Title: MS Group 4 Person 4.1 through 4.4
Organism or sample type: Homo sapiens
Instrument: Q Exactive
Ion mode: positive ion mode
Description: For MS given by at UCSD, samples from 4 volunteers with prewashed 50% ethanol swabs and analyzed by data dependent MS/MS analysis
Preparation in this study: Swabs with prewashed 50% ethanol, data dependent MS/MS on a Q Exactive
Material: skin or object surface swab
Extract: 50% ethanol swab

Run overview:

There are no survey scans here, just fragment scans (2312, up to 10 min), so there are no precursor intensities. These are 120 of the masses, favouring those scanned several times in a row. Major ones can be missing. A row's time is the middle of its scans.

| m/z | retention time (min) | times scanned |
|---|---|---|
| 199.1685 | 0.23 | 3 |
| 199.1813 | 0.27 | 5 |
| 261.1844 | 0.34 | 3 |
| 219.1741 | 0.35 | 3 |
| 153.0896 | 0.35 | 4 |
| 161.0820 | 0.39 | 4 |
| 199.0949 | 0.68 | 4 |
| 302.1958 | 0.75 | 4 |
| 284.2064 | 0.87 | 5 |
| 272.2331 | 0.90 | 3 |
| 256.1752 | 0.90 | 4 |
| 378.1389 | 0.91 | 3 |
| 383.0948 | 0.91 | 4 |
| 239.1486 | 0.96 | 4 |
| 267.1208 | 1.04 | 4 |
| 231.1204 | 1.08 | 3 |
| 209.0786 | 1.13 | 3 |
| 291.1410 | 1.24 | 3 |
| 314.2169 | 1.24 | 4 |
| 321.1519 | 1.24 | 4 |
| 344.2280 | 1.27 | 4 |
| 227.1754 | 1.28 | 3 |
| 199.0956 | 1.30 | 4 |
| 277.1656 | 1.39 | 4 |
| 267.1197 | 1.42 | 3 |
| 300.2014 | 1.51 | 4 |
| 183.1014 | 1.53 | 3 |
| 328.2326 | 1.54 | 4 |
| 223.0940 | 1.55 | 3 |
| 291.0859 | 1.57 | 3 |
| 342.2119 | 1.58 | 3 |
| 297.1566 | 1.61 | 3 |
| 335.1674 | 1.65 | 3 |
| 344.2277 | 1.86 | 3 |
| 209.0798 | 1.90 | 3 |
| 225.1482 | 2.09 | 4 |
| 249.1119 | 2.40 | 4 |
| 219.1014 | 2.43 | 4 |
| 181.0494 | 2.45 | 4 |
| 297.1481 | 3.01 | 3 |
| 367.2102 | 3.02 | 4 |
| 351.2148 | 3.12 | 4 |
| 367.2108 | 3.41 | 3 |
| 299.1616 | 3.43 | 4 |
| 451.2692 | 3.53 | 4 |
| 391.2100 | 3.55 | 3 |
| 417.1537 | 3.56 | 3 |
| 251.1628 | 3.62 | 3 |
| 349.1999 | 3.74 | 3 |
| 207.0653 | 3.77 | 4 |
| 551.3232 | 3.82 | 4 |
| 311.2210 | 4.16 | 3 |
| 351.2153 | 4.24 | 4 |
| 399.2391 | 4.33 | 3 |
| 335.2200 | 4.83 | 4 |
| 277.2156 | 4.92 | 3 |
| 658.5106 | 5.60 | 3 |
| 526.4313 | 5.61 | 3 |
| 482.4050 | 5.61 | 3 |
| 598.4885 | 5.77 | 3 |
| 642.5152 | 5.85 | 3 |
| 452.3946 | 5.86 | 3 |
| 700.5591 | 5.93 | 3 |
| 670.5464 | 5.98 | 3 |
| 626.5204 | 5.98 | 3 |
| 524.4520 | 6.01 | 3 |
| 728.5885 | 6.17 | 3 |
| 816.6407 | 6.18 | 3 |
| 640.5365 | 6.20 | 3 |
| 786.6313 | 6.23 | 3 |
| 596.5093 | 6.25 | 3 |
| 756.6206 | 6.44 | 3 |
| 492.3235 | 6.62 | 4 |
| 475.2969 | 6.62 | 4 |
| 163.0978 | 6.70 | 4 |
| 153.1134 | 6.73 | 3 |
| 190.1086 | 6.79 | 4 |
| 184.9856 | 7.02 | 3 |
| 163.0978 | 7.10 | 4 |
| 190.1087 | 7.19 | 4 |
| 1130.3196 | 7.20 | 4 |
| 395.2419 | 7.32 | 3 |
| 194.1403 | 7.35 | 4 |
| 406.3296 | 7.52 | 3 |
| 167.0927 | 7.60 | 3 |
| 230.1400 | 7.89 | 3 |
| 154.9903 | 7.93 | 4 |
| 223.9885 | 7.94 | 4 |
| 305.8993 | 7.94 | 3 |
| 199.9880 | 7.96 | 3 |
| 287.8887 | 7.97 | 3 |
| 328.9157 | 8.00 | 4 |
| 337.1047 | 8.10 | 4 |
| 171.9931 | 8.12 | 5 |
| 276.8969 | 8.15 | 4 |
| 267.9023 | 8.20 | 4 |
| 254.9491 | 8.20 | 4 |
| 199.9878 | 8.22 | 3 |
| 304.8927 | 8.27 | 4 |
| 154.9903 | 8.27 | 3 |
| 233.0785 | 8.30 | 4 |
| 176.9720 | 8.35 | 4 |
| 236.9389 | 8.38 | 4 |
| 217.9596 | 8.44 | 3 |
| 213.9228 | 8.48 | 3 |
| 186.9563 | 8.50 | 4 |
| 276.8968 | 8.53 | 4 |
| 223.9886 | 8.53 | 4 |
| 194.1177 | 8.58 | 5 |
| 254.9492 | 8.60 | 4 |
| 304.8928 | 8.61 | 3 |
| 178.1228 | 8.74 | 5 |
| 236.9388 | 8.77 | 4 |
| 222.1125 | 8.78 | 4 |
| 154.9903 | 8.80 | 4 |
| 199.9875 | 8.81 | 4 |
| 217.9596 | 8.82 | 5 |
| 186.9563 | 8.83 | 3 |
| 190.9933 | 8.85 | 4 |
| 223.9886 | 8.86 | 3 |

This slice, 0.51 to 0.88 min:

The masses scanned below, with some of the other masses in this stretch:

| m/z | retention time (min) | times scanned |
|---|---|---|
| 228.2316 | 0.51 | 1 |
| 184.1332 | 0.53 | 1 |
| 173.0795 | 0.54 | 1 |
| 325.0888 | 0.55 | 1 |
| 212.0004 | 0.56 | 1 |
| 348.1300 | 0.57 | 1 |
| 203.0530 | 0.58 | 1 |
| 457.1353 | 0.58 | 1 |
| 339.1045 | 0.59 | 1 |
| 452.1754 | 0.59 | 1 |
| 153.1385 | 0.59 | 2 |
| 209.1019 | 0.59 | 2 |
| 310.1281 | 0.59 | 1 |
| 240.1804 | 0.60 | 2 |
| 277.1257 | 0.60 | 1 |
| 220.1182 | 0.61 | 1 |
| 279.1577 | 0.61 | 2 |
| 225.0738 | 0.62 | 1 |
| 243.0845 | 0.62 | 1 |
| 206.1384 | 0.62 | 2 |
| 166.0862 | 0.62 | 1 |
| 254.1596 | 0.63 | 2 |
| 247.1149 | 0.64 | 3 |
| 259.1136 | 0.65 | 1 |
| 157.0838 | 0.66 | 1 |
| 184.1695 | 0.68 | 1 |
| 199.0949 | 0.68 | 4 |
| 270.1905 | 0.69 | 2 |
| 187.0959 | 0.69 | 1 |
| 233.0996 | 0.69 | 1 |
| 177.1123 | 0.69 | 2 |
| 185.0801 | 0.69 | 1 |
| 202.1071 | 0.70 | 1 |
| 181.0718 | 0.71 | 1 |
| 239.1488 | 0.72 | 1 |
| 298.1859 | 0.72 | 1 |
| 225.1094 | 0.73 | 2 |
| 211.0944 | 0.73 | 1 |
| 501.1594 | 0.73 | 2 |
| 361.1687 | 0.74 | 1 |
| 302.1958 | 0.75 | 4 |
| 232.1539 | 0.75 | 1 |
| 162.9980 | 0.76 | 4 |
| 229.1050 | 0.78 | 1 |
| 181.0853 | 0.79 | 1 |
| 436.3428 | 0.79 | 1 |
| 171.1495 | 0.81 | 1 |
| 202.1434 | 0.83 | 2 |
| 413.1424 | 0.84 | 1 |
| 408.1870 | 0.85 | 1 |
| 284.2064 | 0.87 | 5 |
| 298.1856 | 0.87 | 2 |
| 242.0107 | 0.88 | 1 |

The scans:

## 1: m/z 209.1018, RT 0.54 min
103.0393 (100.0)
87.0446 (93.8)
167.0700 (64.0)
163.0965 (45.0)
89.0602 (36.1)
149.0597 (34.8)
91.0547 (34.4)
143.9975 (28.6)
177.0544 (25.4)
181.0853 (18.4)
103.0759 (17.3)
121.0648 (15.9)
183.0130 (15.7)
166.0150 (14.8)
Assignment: Composition C8H17O6+; not identified further. (p = 0.97).
Assigned peaks:
- 87.0446 C4H7O2+
- 89.0602 C4H9O2+
- 91.0547 C7H7+
- 103.0393 C4H7O3+
- 103.0759 C5H11O2+
- 163.0965 C7H15O4+

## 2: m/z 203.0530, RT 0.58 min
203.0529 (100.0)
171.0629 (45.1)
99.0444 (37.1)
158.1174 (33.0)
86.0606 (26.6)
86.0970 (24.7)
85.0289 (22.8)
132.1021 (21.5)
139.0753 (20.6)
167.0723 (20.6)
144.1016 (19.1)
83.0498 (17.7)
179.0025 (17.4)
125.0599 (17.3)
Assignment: Unassigned.

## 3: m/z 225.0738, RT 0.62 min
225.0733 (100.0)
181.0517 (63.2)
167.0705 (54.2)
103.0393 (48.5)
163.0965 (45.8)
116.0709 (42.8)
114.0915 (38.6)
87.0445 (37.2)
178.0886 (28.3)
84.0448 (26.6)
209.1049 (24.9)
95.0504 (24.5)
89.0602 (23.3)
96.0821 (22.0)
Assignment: Best ion formula, uncertain: C9H14NaO5+. Another ion of the same compound would help confirm this.

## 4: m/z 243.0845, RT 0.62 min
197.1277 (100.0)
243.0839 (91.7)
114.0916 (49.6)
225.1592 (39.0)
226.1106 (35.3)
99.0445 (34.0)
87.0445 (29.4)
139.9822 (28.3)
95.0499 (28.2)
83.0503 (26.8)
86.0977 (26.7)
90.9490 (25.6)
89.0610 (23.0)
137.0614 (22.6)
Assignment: Low-mass fragments fit 99.0445 C5H7O2+, 87.0445 C4H7O2+.

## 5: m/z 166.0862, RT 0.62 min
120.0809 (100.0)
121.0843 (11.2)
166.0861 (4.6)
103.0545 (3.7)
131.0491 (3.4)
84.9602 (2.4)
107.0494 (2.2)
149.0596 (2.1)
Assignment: Composition C9H12NO2+; not identified further. (p = 1.00). Likely class: Carboxylic acids and derivatives.
Assigned peaks:
- 120.0809 C8H10N+
- 166.0861 precursor

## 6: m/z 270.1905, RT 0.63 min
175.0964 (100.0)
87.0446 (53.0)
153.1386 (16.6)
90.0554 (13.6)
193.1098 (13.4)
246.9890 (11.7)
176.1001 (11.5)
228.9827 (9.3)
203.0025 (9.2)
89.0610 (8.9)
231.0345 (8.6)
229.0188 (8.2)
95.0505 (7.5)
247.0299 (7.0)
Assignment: Ion C11H28NO6+, likely [M+NH4]+ of C11H24O6; structure open. This scan alone may not settle the call. (p = 0.74).
Assigned peaks:
- 87.0446 C4H7O2+
- 175.0964 C8H15O4+

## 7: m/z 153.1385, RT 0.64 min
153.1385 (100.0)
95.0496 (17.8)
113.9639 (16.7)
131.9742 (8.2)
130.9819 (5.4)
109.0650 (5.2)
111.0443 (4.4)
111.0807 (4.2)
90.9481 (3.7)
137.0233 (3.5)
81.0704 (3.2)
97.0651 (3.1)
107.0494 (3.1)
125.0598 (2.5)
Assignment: Best ion formula, uncertain: C9H17N2+. Another ion of the same compound would help confirm this.

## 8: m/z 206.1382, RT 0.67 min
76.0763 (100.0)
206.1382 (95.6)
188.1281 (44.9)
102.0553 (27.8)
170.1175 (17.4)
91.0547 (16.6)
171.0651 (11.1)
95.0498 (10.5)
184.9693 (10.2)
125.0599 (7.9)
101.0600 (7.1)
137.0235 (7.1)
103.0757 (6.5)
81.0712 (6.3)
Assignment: Level 3: C9H19NO4 | [M+H]+ | Dexpanthenol or isomer | CC(C)(CO)C(O)C(=O)NCCCO. (Fatty Acyls).
Assigned peaks:
- 76.0763 C3H10NO+
- 95.0498 C6H7O+
- 102.0553 C4H8NO2+
- 103.0757 C5H11O2+
- 170.1175 C9H16NO2+
- 188.1281 C9H18NO3+
- 206.1382 precursor

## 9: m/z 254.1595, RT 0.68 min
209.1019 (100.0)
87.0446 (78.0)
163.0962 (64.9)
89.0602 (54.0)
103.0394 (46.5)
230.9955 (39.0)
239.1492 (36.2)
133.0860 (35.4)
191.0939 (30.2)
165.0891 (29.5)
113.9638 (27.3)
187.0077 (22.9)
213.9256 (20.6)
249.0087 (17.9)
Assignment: Ion C10H24NO6+, likely [M+NH4]+ of C10H20O6; structure open.

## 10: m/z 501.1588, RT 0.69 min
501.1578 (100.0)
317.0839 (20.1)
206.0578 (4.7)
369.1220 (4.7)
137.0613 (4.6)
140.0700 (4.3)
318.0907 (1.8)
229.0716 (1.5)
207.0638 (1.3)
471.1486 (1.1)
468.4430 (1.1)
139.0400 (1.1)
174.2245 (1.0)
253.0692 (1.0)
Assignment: Ion C20H30NaO13+, likely [M+Na]+ of C20H30O13; structure open. This scan alone may not settle the call. (p = 0.91).
Assigned peaks:
- 139.0400 C7H7O3+
- 206.0578 C11H10O4+•
- 229.0716 C10H13O6+
- 253.0692 C10H14NaO6+
- 317.0839 C11H18NaO9+
- 471.1486 C19H28NaO12+
- 501.1578 precursor

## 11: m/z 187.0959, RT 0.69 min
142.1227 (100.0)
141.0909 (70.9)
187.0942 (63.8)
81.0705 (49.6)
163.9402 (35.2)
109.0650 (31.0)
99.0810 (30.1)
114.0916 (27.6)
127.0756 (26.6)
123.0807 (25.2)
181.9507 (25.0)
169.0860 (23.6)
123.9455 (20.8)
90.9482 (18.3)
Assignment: Losses from the precursor: H2O to 169.0860, CH2O2 to 141.0909, C2H4O2 to 127.0756, CH2O2 + H2O to 123.0807. Low-mass fragments fit 141.0909 C8H13O2+, 127.0756 C7H11O2+, 123.0807 C8H11O+, 114.0916 C6H12NO+, 109.0650 C7H9O+, 99.0810 C6H11O+, 81.0705 C6H9+.

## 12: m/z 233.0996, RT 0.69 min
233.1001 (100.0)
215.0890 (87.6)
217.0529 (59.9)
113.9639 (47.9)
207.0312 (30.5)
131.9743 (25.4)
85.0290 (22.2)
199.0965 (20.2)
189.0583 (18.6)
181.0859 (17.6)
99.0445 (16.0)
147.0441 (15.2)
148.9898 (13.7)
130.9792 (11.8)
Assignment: Losses from the precursor: H2O to 215.0890.

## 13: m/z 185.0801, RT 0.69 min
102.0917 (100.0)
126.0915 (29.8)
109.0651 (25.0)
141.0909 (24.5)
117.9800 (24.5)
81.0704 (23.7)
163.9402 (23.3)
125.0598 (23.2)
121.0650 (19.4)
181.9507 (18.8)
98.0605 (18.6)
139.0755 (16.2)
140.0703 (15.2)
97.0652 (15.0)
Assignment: Ion C9H13O4+, likely [M+H]+ of C9H12O4; structure open. Much of the strong signal is not assigned to this ion.

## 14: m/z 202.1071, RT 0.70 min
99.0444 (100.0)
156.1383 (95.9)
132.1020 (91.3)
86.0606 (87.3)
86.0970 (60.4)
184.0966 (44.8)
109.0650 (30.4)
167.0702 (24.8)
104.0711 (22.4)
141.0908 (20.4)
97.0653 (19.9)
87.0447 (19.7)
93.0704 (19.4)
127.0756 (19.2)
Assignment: Tentatively 4-(4-oxopentanoylamino)butanoic acid, CC(=O)CCC(=O)NCCCC(=O)O (C9H15NO4, [M+H]+). (p = 0.53).
Assigned peaks:
- 86.0606 C4H8NO+
- 86.0970 C5H12N+
- 87.0447 C4H7O2+
- 93.0704 C7H9+
- 97.0653 C6H9O+
- 99.0444 C5H7O2+
- 104.0711 C4H10NO2+
- 109.0650 C7H9O+
- 127.0756 C7H11O2+
- 132.1020 C6H14NO2+
- 141.0908 C8H13O2+
- 167.0702 C9H11O3+
- 184.0966 C9H14NO3+
Candidates for C9H15NO4 [M+H]+, with the chance of each:
- 4-(4-oxopentanoylamino)butanoic acid, CC(=O)CCC(=O)NCCCC(=O)O (53%)
- none of these (47%)

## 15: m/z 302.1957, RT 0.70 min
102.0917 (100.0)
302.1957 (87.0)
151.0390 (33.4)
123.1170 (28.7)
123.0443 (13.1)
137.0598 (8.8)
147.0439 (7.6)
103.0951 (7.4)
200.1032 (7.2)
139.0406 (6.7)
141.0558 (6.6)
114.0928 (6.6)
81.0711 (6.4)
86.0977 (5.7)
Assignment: Ion C15H28NO5+, likely [M+H]+ of C15H27NO5; structure open. This scan alone may not settle the call. (p = 0.78).
Assigned peaks:
- 102.0917 C5H12NO+
- 123.0443 C7H7O2+
- 123.1170 C9H15+
- 137.0598 C8H9O2+
- 147.0439 C9H7O2+
- 151.0390 C8H7O3+
- 302.1957 precursor
Candidates for C15H27NO5 [M+H]+, with the chance of each:
- CC1(C)CC(O)CC(C)(C)N1CCOC(=O)CCC(=O)O (42%)
- none of these (58%)

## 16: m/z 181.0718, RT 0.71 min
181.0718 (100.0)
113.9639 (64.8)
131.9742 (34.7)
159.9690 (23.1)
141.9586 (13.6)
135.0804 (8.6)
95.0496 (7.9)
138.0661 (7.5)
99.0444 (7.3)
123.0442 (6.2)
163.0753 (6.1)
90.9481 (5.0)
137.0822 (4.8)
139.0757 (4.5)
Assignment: Best ion formula, uncertain: C7H9N4O2+. Much of the strong signal is not assigned to this ion.

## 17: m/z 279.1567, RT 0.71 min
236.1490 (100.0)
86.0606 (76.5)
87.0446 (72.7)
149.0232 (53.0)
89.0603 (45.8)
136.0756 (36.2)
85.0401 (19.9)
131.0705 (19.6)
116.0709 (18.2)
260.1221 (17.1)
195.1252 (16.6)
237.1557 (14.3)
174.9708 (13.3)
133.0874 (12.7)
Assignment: Low-mass fragments fit 131.0705 C6H11O3+, 116.0709 C5H10NO2+, 89.0603 C4H9O2+, 87.0446 C4H7O2+, 86.0606 C4H8NO+, 85.0401 C3H5N2O+. Possible markers: 89.0603 (polyethylene glycol unit).

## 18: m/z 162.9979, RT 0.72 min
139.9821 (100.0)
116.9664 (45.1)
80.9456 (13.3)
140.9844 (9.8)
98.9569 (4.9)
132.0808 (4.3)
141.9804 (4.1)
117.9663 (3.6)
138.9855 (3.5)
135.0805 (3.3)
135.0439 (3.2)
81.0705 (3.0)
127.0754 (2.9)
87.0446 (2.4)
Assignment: Reads as inorganic or metal-containing ion. (p = 0.80)

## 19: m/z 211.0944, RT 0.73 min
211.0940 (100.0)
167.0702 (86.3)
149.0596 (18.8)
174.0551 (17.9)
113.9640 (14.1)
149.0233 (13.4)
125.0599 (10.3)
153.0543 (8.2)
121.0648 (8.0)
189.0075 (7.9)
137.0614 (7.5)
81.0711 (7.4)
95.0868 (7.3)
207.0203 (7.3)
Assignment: Unknown.

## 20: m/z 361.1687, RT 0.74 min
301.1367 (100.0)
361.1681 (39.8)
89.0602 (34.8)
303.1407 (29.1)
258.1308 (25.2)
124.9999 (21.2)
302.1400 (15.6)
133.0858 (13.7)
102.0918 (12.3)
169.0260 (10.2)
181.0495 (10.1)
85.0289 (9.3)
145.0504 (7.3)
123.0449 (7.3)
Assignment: Low-mass fragments fit 102.0918 C5H12NO+, 89.0602 C4H9O2+, 85.0289 C4H5O2+. Possible markers: 89.0602 (polyethylene glycol unit).

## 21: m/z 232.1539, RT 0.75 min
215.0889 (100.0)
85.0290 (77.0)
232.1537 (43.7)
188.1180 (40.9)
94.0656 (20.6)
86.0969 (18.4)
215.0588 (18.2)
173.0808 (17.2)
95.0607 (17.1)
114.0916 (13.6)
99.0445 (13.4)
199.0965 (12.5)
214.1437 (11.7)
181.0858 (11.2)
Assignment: Best ion formula, uncertain: C11H22NO4+.

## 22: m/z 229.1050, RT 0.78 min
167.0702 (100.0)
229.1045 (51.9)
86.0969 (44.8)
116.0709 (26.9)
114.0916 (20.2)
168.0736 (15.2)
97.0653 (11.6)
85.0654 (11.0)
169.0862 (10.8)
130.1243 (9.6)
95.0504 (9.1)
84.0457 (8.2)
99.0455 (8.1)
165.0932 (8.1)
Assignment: Low-mass fragments fit 86.0969 C5H12N+, 85.0654 C5H9O+. Possible markers: 86.0969 (leucine or isoleucine immonium).

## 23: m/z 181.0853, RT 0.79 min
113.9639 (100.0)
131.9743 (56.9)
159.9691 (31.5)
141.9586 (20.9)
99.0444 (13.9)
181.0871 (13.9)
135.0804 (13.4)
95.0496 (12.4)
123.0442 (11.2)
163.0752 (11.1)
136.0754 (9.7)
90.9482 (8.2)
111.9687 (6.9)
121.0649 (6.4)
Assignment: Best ion formula, uncertain: C10H13O3+. Much of the strong signal is not assigned to this ion.

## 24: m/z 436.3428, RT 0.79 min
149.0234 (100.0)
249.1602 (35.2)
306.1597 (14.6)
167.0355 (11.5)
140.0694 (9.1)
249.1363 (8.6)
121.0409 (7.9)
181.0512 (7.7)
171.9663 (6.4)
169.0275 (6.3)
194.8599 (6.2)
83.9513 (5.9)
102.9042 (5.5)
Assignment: Ion C26H46NO4+, likely [M+NH4]+ of C26H42O4; structure open. (p = 0.78). Likely class: Benzene and substituted derivatives. This scan alone may not settle the call.
Assigned peaks:
- 149.0234 C8H5O3+
Candidates for C26H42O4 [M+NH4]+, with the chance of each:
- Dinonyl phthalate, CCCCCCCCCOC(=O)c1ccccc1C(=O)OCCCCCCCCC (7%)
- dinonan-2-yl benzene-1,3-dicarboxylate, CCCCCCCC(C)OC(=O)c1cccc(C(=O)OC(C)CCCCCCC)c1 (3%)
- none of these (90%)

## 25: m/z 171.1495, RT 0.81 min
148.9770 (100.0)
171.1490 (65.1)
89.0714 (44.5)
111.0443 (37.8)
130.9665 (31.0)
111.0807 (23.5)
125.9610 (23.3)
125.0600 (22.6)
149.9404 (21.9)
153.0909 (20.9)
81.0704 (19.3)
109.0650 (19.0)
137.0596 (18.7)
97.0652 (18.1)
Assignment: Best ion formula, uncertain: C9H19N2O+. Much of the strong signal is not assigned to this ion.

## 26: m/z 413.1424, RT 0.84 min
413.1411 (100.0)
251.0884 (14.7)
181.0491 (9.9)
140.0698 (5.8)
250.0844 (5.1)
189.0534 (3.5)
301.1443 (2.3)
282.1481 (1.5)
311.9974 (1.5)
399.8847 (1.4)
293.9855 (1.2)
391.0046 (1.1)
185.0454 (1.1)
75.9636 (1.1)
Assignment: Ion C17H26NaO10+, likely [M+Na]+ of C17H26O10; structure open. This scan alone may not settle the call. (p = 0.88).
Assigned peaks:
- 181.0491 C9H9O4+
- 185.0454 C8H9O5+
- 251.0884 C11H16NaO5+
- 413.1411 precursor
Candidates for C17H26O10 [M+Na]+, with the chance of each:
- COc1cc(CC(O)CO)cc(OC)c1OC1OC(CO)C(O)C(O)C1O (40%)
- none of these (60%)

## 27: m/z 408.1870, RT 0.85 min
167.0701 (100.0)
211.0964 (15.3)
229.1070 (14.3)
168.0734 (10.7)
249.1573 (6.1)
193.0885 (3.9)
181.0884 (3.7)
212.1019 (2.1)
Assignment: Elutes with scan 26, and the two masses fit one molecule, C17H26O10, as [M+Na]+ there and [M+NH4]+ here. [M+NH4]+ of C17H26O10; a weak lead is COc1cc(CC(O)CO)cc(OC)c1OC1OC(CO)C(O)C(O)C1O or something close to it. (p = 0.53).
Assigned peaks:
- 167.0701 C9H11O3+
- 211.0964 C11H15O4+
- 229.1070 C11H17O5+

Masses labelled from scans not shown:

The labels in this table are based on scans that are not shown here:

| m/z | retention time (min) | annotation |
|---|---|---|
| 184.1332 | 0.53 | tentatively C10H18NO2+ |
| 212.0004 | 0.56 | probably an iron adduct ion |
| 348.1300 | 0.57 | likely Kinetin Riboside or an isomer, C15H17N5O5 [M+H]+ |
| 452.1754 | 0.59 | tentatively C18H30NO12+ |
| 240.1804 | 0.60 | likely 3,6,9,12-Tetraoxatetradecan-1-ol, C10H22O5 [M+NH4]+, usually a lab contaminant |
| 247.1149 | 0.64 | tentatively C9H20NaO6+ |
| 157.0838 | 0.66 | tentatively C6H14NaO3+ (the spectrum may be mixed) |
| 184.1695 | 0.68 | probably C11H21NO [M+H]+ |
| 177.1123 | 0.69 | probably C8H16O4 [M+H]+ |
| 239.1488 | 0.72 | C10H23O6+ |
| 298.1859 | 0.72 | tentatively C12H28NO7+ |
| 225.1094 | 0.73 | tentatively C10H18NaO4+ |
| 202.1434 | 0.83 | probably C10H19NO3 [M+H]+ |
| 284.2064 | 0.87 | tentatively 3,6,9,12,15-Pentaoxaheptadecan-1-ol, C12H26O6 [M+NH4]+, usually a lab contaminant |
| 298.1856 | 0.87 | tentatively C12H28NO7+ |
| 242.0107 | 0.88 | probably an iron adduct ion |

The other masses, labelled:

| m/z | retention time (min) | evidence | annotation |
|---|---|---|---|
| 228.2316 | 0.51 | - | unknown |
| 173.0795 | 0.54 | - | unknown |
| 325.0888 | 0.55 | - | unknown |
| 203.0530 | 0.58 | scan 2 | unknown |
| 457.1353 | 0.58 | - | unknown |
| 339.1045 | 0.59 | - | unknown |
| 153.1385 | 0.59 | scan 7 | tentatively C9H17N2+ |
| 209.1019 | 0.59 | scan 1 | C8H17O6+ |
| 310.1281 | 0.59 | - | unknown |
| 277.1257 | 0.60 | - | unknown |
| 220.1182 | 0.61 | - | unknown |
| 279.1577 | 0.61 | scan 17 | unknown |
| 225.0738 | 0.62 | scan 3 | tentatively C9H14NaO5+ |
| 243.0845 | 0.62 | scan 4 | unknown |
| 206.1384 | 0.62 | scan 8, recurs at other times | tentatively Dexpanthenol or an isomer, C9H19NO4 [M+H]+ (perhaps background, or a peak's tail) |
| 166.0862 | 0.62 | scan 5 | C9H12NO2+ |
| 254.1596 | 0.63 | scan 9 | probably C10H20O6 [M+NH4]+ |
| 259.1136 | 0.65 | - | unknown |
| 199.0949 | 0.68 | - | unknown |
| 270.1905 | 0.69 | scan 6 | probably C11H24O6 [M+NH4]+ |
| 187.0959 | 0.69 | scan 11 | unknown |
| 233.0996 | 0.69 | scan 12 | unknown |
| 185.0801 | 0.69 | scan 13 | probably C9H12O4 [M+H]+ (the spectrum may be mixed) |
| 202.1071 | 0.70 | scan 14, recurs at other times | tentatively 4-(4-oxopentanoylamino)butanoic acid, C9H15NO4 [M+H]+ (perhaps background, or a peak's tail) |
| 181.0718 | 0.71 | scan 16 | tentatively C7H9N4O2+ (the spectrum may be mixed) |
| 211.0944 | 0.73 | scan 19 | unknown |
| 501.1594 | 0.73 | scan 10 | probably C20H30O13 [M+Na]+ |
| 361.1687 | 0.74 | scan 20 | unknown |
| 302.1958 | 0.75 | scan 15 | probably C15H27NO5 [M+H]+ |
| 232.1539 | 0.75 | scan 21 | tentatively C11H22NO4+ |
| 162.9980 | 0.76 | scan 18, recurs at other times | probably an inorganic or metal-containing ion (perhaps background, or a peak's tail) |
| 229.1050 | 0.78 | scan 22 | unknown |
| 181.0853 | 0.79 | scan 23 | tentatively C10H13O3+ (the spectrum may be mixed) |
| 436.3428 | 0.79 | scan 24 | probably C26H42O4 [M+NH4]+ |
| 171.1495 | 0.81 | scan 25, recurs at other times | tentatively C9H19N2O+ (the spectrum may be mixed) (perhaps background, or a peak's tail) |
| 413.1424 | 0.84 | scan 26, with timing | probably [M+Na]+ of the molecule that gives 408.1870 (tentatively COc1cc(CC(O)CO)cc(OC)c1OC1OC(CO)C(O)C(O)C1O or an isomer) |
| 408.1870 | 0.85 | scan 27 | tentatively COc1cc(CC(O)CO)cc(OC)c1OC1OC(CO)C(O)C(O)C1O or an isomer, C17H26O10 [M+NH4]+ |

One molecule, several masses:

- At 0.85 min, 2 masses probably come from one molecule, tentatively COc1cc(CC(O)CO)cc(OC)c1OC1OC(CO)C(O)C(O)C1O or an isomer (C17H26O10): 408.1870 [M+NH4]+ and 413.1424 [M+Na]+.